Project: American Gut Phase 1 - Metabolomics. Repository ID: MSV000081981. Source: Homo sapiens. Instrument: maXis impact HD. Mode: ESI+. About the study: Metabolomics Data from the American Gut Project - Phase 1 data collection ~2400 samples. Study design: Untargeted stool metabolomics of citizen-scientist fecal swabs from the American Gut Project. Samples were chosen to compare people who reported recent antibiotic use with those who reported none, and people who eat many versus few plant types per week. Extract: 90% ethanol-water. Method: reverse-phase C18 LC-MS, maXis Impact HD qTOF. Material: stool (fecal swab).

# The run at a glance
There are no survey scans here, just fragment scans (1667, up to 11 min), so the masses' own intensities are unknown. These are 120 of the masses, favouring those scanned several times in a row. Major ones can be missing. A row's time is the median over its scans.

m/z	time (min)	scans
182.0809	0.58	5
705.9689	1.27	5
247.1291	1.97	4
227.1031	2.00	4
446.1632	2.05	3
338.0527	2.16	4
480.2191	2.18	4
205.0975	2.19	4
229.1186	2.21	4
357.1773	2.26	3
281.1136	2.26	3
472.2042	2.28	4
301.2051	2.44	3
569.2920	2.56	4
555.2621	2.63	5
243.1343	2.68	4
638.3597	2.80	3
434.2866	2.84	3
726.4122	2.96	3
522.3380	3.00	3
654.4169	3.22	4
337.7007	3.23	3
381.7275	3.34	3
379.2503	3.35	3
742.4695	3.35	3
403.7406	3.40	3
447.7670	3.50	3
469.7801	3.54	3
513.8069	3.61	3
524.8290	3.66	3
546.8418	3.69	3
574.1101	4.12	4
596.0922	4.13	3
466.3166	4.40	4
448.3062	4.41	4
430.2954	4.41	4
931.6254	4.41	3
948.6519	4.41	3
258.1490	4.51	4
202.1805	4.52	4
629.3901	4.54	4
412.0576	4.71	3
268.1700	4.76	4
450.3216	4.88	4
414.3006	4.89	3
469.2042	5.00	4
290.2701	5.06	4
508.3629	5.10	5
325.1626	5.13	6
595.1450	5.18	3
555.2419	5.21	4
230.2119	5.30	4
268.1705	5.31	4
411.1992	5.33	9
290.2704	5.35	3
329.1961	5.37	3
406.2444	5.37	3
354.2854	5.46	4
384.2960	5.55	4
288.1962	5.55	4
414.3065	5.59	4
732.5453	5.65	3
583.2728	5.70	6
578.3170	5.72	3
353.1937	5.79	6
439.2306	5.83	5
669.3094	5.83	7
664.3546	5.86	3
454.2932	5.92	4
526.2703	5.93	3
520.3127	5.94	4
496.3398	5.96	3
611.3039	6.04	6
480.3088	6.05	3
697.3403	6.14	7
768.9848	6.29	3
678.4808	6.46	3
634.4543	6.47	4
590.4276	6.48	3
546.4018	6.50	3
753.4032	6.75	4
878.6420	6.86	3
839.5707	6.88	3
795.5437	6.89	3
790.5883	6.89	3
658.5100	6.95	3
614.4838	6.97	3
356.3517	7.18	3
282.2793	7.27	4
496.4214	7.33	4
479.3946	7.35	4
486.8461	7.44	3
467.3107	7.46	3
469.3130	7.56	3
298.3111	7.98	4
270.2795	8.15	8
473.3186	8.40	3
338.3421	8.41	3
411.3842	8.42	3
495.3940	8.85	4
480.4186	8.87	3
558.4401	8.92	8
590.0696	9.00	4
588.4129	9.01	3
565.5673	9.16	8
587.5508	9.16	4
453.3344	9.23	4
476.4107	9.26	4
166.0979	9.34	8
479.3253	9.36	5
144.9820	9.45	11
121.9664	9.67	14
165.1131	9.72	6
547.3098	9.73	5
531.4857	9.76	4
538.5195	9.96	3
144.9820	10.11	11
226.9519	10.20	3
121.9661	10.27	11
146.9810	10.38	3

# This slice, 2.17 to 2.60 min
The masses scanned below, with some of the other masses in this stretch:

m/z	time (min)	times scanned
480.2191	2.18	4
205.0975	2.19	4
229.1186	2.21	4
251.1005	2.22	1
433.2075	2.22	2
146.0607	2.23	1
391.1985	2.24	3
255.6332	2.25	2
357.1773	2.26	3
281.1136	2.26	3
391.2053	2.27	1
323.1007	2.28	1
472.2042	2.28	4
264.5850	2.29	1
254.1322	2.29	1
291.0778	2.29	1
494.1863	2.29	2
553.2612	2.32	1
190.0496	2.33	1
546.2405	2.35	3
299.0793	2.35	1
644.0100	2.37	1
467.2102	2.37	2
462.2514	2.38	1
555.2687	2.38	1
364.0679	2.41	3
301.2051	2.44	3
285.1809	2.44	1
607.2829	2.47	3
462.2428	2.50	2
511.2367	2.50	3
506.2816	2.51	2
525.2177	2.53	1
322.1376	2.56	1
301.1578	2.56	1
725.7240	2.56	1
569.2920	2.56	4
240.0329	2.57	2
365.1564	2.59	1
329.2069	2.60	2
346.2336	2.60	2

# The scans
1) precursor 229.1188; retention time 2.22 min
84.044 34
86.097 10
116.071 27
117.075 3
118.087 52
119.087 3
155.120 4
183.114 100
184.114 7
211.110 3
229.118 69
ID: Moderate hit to Pyroglutamylvaline, CC(C)C(NC(=O)C1CCC(=O)N1)C(=O)O; C10H16N2O4 as [M+H]+. The formula is firmer than the structure.
Fragment ions: 84.044: C4H6NO+ (C6H11NO3 lost); 86.097: C5H12N+ (C5H5NO4 lost); 116.071: C5H10NO2+ (C5H7NO2 lost); 118.087: C5H12NO2+ (C5H5NO2 lost); 183.114: C9H15N2O2+ (CH2O2 lost); 229.118: C10H17N2O4+ (precursor)

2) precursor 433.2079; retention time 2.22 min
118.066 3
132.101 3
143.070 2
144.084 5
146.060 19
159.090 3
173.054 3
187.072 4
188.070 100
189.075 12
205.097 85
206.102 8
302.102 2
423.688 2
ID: C21H29N4O6+; most likely C21H28N4O6 as [M+H]+. No structure assigned. Estimated probability 0.95.
Fragment ions: 146.060: C9H8NO+; 188.070: C11H10NO2+; 205.097: C11H13N2O2+

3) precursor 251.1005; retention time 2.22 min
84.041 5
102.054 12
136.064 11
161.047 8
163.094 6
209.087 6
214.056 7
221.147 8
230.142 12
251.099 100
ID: Appears at about the same time as scan 1, and the two masses fit one molecule, C10H16N2O4, as [M+H]+ there and [M+Na]+ here. That would make the ion C10H16N2NaO4+.

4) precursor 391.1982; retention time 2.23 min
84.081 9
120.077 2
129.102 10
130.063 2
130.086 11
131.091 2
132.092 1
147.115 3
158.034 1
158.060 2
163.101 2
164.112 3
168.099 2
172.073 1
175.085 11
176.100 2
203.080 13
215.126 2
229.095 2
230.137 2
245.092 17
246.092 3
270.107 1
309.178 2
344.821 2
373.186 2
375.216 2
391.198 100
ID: C19H27N4O5+; most likely C19H26N4O5 as [M+H]+. No structure assigned. Estimated probability 0.91.
Fragment ions: 84.081: C5H10N+; 120.077: C3H10N3O2+; 129.102: C6H13N2O+; 130.086: C6H12NO2+; 158.060: C10H8NO+; 175.085: C10H11N2O+; 203.080: C11H11N2O2+ (C8H16N2O3 lost); 229.095: C13H13N2O2+ (C6H14N2O3 lost); 230.137: C11H20NO4+ (C8H7N3O lost); 245.092: C13H13N2O3+ (C6H14N2O2 lost); 246.092: C17H12NO+; 270.107: C11H16N3O5+ (C8H11N lost); 373.186: C19H25N4O4+ (H2O lost); 391.198: C19H27N4O5+ (precursor)
Possible structures for C19H26N4O5 [M+H]+ (probability): 19% NCCCCC(NC(=O)CC1NC(=O)C(Cc2ccccc2)NC1=O)C(=O)O (in silico); 81% none of these

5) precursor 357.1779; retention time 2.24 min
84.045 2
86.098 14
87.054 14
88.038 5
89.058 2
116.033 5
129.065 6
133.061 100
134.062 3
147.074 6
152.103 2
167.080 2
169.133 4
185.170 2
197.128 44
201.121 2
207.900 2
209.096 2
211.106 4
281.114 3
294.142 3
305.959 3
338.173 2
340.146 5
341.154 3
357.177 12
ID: C15H25N4O6+; most likely C15H24N4O6 as [M+H]+. No structure assigned. Estimated probability 0.85.
Fragment ions: 87.054: C3H7N2O+; 88.038: C3H6NO2+; 116.033: C4H6NO3+; 129.065: C5H9N2O2+; 133.061: C4H9N2O3+; 197.128: C10H17N2O2+ (C5H8N2O4 lost); 211.106: C10H15N2O3+ (C5H10N2O3 lost); 357.177: C15H25N4O6+ (precursor)
Possible structures for C15H24N4O6 [M+H]+ (probability): 6% CC(C)CC(NC(=O)C1CCC(=O)N1)C(=O)NC(CC(N)=O)C(=O)O (in silico); 5% CCC(C)C(NC(=O)C1CCC(=O)N1)C(=O)NC(CC(N)=O)C(=O)O (in silico); 89% none of these

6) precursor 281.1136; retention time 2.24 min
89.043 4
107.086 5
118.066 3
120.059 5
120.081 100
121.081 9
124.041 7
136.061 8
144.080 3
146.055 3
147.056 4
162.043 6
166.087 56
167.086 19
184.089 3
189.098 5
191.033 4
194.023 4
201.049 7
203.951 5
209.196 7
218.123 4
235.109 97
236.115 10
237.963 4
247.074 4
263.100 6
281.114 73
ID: Composition C13H17N2O5+; not identified further. This scan alone may not settle the call.

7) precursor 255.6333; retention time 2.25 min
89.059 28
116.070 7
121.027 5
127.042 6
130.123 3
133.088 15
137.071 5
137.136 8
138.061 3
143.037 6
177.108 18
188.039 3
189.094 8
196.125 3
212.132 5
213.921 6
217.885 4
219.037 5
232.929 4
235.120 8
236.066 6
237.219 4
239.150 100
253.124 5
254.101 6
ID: No annotation.

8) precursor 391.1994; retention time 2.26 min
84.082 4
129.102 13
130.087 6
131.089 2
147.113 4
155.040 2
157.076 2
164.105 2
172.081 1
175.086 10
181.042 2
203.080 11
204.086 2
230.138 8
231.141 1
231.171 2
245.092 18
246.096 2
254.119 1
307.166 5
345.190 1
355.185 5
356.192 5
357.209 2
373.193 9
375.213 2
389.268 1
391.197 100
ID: C19H27N4O5+; most likely C19H26N4O5 as [M+H]+. No structure assigned. Estimated probability 0.77.
Fragment ions: 129.102: C6H13N2O+; 130.087: C6H12NO2+; 147.113: C6H15N2O2+; 157.076: C10H9N2+; 175.086: C10H11N2O+; 203.080: C11H11N2O2+ (C8H16N2O3 lost); 230.138: C11H20NO4+ (C8H7N3O lost); 231.171: C11H23N2O3+ (C8H4N2O2 lost); 245.092: C13H13N2O3+ (C6H14N2O2 lost); 307.166: C16H23N2O4+ (C3H4N2O lost); 345.190: C18H25N4O3+ (CH2O2 lost); 391.197: C19H27N4O5+ (precursor)
Possible structures for C19H26N4O5 [M+H]+ (probability): 15% NCCCCC(NC(=O)CC1NC(=O)C(Cc2ccccc2)NC1=O)C(=O)O (in silico); 85% none of these

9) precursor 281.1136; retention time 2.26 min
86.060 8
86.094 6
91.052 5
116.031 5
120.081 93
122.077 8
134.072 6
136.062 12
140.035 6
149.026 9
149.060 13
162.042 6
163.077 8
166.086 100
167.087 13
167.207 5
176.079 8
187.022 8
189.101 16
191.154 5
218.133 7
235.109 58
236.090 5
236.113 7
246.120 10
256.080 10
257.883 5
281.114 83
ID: C13H17N2O5+; most likely C13H16N2O5 as [M+H]+. No structure assigned. Estimated probability 0.99. Class: Carboxylic acids and derivatives.
Fragment ions: 86.060: C4H8NO+ (C9H9NO4 lost); 120.081: C8H10N+ (C5H7NO5 lost); 136.062: C7H8N2O+•; 149.060: C9H9O2+ (C4H8N2O3 lost); 166.086: C9H12NO2+ (C4H5NO3 lost); 189.101: C11H13N2O+ (C2H4O4 lost); 236.090: C12H14NO4+ (CH3NO lost); 281.114: C13H17N2O5+ (precursor)

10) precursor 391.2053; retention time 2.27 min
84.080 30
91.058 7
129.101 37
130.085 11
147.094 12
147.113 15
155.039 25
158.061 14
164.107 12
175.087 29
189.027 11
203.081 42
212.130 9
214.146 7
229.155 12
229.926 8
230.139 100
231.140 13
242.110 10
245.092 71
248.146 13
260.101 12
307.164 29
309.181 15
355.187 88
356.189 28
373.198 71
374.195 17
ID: By mass alone: 164.107 C10H14NO+, 84.080 C5H10N+. Often a marker: 84.080 (lysine or pipecolate immonium); isomers are possible.

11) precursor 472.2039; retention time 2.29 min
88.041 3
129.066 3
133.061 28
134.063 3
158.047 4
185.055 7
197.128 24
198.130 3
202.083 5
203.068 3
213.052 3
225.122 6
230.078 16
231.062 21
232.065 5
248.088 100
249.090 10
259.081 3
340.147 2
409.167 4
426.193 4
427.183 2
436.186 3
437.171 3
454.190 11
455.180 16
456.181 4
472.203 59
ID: C19H30N5O9+; most likely C19H29N5O9 as [M+H]+. No structure assigned. Estimated probability 0.93.
Fragment ions: 133.061: C4H9N2O3+; 185.055: C7H9N2O4+; 197.128: C10H17N2O2+; 231.062: C8H11N2O6+; 248.088: C8H14N3O6+; 454.190: C19H28N5O8+ (H2O lost); 472.203: C19H30N5O9+ (precursor)

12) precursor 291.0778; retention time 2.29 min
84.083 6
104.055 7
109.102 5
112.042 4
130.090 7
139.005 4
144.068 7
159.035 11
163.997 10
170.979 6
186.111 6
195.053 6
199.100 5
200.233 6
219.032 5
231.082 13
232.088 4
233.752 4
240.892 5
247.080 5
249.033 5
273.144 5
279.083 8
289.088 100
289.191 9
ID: Losses from the precursor: C5H8O4 to 159.035. By mass alone: 109.102 C8H13+.

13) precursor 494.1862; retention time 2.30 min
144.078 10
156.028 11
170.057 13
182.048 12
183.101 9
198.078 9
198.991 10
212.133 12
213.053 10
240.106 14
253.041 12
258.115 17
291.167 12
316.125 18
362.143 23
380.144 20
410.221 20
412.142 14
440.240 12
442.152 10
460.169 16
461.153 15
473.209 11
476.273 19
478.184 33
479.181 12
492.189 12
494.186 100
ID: Comes out with scan 11, and together they fit one molecule, C19H29N5O9, as [M+H]+ there and [M+Na]+ here. So this ion is probably C19H29N5NaO9+.
Fragment ions: 144.078: C8H11NNa+; 170.057: C9H9NNaO+; 183.101: C10H15O3+; 213.053: C11H10NaO3+; 253.041: C5H9N4O8+; 258.115: C18H14N2+•; 412.142: C14H23N5NaO8+ (C5H6O lost); 442.152: C15H25N5NaO9+ (C4H4 lost); 494.186: C19H29N5NaO9+ (precursor)

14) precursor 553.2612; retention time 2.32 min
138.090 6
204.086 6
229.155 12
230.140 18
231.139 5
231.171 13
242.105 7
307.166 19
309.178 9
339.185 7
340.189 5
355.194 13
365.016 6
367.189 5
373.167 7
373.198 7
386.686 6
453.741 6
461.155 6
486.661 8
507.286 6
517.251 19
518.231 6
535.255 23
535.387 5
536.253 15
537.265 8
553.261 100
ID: Losses from the precursor: C6H12O6 to 373.198, C12H20O10 to 229.155.

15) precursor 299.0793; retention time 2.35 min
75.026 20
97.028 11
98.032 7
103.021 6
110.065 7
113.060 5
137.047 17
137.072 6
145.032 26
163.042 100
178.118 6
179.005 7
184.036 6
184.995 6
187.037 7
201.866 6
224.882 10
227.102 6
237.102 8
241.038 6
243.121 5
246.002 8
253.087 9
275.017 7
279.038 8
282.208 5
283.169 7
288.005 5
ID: [M+H]+ of C11H14N4O4S; probably 5'-Methylthioinosine, CSCC1OC(n2cnc3c(=O)[nH]cnc32)C(O)C1O or a near isomer. Estimated probability 0.75.
Fragment ions: 75.026: C3H7S+; 97.028: C5H5O2+; 103.021: C4H7OS+ (C7H8N4O3 lost); 113.060: C6H9O2+ (C5H6N4O2S lost); 137.047: C7H7NO2+•; 145.032: C6H9O2S+ (C5H6N4O2 lost); 163.042: C6H11O3S+ (C5H4N4O lost); 184.036: C6H6N3O4+ (C5H9NS lost); 227.102: C10H15N2O4+ (CN2S lost); 241.038: C8H9N4O3S+ (C3H6O lost)
Possible structures for C11H14N4O4S [M+H]+ (probability): 43% 5'-Methylthioinosine, CSCC1OC(n2cnc3c(=O)[nH]cnc32)C(O)C1O; 57% none of these

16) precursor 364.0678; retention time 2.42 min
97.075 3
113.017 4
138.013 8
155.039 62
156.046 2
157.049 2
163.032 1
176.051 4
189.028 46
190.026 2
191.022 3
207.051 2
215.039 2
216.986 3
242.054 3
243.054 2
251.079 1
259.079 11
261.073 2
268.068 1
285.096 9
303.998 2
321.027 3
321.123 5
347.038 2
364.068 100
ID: [M+H]+ of C10H17N7O2S3; best candidate, uncertain: CC1N=C(CCSCc2csc(N=C(N)N)n2)NS(=O)(=O)N1. Estimated probability 0.62.
Fragment ions: 97.075: C5H9N2+; 113.017: C4H5N2S+; 216.986: C5H5N4O2S2+ (C5H13N3S lost); 259.079: C8H15N6S2+ (C2H3NO2S lost); 364.068: C10H18N7O2S3+ (precursor)
Possible structures for C10H17N7O2S3 [M+H]+ (probability): 62% CC1N=C(CCSCc2csc(N=C(N)N)n2)NS(=O)(=O)N1; 38% none of these

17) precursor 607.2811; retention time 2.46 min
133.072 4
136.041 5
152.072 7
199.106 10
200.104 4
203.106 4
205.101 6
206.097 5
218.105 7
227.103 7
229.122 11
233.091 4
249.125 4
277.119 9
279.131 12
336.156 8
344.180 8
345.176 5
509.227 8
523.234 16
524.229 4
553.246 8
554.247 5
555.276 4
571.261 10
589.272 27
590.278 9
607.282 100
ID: Tentative composition C38H35N6O2+. Estimated probability 0.58.
Fragment ions: 199.106: C7H13N5O2+•; 200.104: C11H12N4+•; 203.106: C13H15O2+; 205.101: C16H13+; 206.097: C15H12N+; 218.105: C12H14N2O2+•; 227.103: C11H11N6+; 229.122: C15H17O2+; 233.091: C10H11N5O2+•; 249.125: C16H15N3+•; 277.119: C15H13N6+; 336.156: C19H20N4O2+•; 523.234: C36H31N2O2+ (C2H4N4 lost); 524.229: C35H30N3O2+ (C3H5N3 lost); 553.246: C35H31N5O2+•; 571.261: C38H31N6+ (2 H2O lost); 589.272: C38H33N6O+ (H2O lost); 607.282: C38H35N6O2+ (precursor)
Possible structures for C38H34N6O2 [M+H]+ (probability): 38% OC1(Cc2cccc(-c3cccc(-c4ccccn4)n3)n2)CCC(O)(Cc2cccc(-c3cccc(-c4ccccn4)n3)n2)CC1; 4% OC1(Cc2cccc(-c3cccc(-c4ccccn4)n3)n2)CCCC(O)(Cc2cccc(-c3cccc(-c4ccccn4)n3)n2)C1; 58% none of these

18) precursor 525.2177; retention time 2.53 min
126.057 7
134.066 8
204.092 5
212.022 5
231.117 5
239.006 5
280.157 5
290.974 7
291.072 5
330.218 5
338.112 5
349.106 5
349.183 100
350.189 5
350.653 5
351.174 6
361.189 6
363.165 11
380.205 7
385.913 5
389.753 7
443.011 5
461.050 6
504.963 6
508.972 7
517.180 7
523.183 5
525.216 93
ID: Tentative composition C20H38NaO14+. This scan alone may not settle the call. Estimated probability 0.71.
Fragment ions: 231.117: C18H15+; 349.183: C14H30NaO8+ (C6H8O6 lost); 363.165: C16H27O9+; 525.216: C20H38NaO14+ (precursor)
Possible structures for C20H38O14 [M+Na]+ (probability): 10% O=C(O)C1OC(OCCOCCOCCOCCOCCOCCOCCO)C(O)C(O)C1O (in silico); 90% none of these

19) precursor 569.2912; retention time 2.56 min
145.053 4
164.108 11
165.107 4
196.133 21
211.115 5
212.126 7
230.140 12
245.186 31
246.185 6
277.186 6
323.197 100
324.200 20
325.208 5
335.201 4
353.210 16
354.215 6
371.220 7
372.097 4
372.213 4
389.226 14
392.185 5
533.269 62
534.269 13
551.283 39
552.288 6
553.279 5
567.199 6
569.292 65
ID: Losses from the precursor: 2 H2O to 533.269, C6H12O6 to 389.226, C12H20O10 to 245.186.

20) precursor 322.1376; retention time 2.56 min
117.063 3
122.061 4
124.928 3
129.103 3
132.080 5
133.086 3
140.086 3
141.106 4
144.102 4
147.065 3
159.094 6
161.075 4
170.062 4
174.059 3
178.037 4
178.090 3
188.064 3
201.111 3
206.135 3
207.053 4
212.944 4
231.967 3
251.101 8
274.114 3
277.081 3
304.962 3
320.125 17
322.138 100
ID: By mass alone: 144.102 C7H14NO2+, 132.080 C9H10N+, 122.061 C7H8NO+.

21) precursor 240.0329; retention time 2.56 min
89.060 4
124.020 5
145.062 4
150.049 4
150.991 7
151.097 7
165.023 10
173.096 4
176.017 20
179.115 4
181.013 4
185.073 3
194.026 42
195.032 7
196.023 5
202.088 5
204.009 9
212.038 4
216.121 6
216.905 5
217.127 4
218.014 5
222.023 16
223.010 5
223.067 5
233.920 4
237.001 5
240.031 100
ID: C10H10NO4S+; most likely C10H9NO4S as [M+H]+. No structure assigned.

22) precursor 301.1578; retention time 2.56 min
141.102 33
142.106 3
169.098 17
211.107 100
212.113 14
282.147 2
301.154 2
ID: Tentative formulas, best first: C14H25N2O3S+ 0.60. If right, neutral C14H24N2O3S, [M+H]+. If C14H25N2O3S+: fragments: 211.107 C10H15N2O3+, 141.102 C7H13N2O+.

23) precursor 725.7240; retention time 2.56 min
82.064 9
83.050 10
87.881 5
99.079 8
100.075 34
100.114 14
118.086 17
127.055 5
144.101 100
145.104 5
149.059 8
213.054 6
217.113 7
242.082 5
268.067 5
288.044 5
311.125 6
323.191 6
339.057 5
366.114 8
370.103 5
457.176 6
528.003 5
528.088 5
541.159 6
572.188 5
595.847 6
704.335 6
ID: By mass alone: 127.055 C10H7+, 118.086 C5H12NO2+, 83.050 C5H7O+, 82.064 C5H8N+.

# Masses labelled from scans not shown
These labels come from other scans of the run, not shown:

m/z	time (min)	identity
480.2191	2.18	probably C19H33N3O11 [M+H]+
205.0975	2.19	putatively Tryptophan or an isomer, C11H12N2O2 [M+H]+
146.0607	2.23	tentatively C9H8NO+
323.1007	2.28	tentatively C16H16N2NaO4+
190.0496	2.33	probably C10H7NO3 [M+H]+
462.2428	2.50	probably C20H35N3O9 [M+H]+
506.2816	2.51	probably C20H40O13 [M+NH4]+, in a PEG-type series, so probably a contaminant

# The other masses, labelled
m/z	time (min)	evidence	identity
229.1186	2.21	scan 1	tentatively Pyroglutamylvaline or an isomer, C10H16N2O4 [M+H]+
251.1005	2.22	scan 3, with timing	probably [M+Na]+ of the molecule that gives 229.1186 (tentatively Pyroglutamylvaline or an isomer)
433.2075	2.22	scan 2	probably C21H28N4O6 [M+H]+
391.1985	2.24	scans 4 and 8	probably C19H26N4O5 [M+H]+
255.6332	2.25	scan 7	unassigned
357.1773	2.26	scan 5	probably C15H24N4O6 [M+H]+
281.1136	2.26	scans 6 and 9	probably C13H16N2O5 [M+H]+
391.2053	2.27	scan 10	unassigned
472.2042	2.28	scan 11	probably C19H29N5O9 [M+H]+
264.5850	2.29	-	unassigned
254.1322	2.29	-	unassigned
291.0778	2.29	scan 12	unassigned
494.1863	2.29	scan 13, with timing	probably [M+Na]+ of the molecule that gives 472.2042 (C19H29N5O9)
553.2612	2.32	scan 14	unassigned
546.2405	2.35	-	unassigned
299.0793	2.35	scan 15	likely 5'-Methylthioinosine or an isomer, C11H14N4O4S [M+H]+
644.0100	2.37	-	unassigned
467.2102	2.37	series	probably an ethoxylated polymer, one of a series 44.026 Da apart in neutral mass
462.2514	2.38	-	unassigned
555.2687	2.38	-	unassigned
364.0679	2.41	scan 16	tentatively CC1N=C(CCSCc2csc(N=C(N)N)n2)NS(=O)(=O)N1, C10H17N7O2S3 [M+H]+
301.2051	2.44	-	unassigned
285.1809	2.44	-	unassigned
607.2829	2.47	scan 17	tentatively C38H35N6O2+
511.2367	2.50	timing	probably [M+Na]+ of the molecule that gives 506.2816 (C20H40O13), in a PEG-type series, so probably a contaminant
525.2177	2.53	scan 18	tentatively C20H38NaO14+
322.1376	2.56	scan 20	unassigned
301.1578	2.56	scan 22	unassigned
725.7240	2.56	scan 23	unassigned
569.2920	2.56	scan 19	unassigned
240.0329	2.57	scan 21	probably C10H9NO4S [M+H]+
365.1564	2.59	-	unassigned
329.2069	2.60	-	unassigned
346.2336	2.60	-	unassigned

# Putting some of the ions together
- At 2.21 min, 2 masses probably come from one molecule, tentatively Pyroglutamylvaline or an isomer (C10H16N2O4): 229.1186 [M+H]+ and 251.1005 [M+Na]+.
- At 2.28 min, 2 masses probably come from one molecule, C19H29N5O9: 472.2042 [M+H]+ and 494.1863 [M+Na]+.
- At 2.51 min, 2 masses probably come from one molecule, C20H40O13, in a PEG-type series, so probably a contaminant: 506.2816 [M+NH4]+ and 511.2367 [M+Na]+.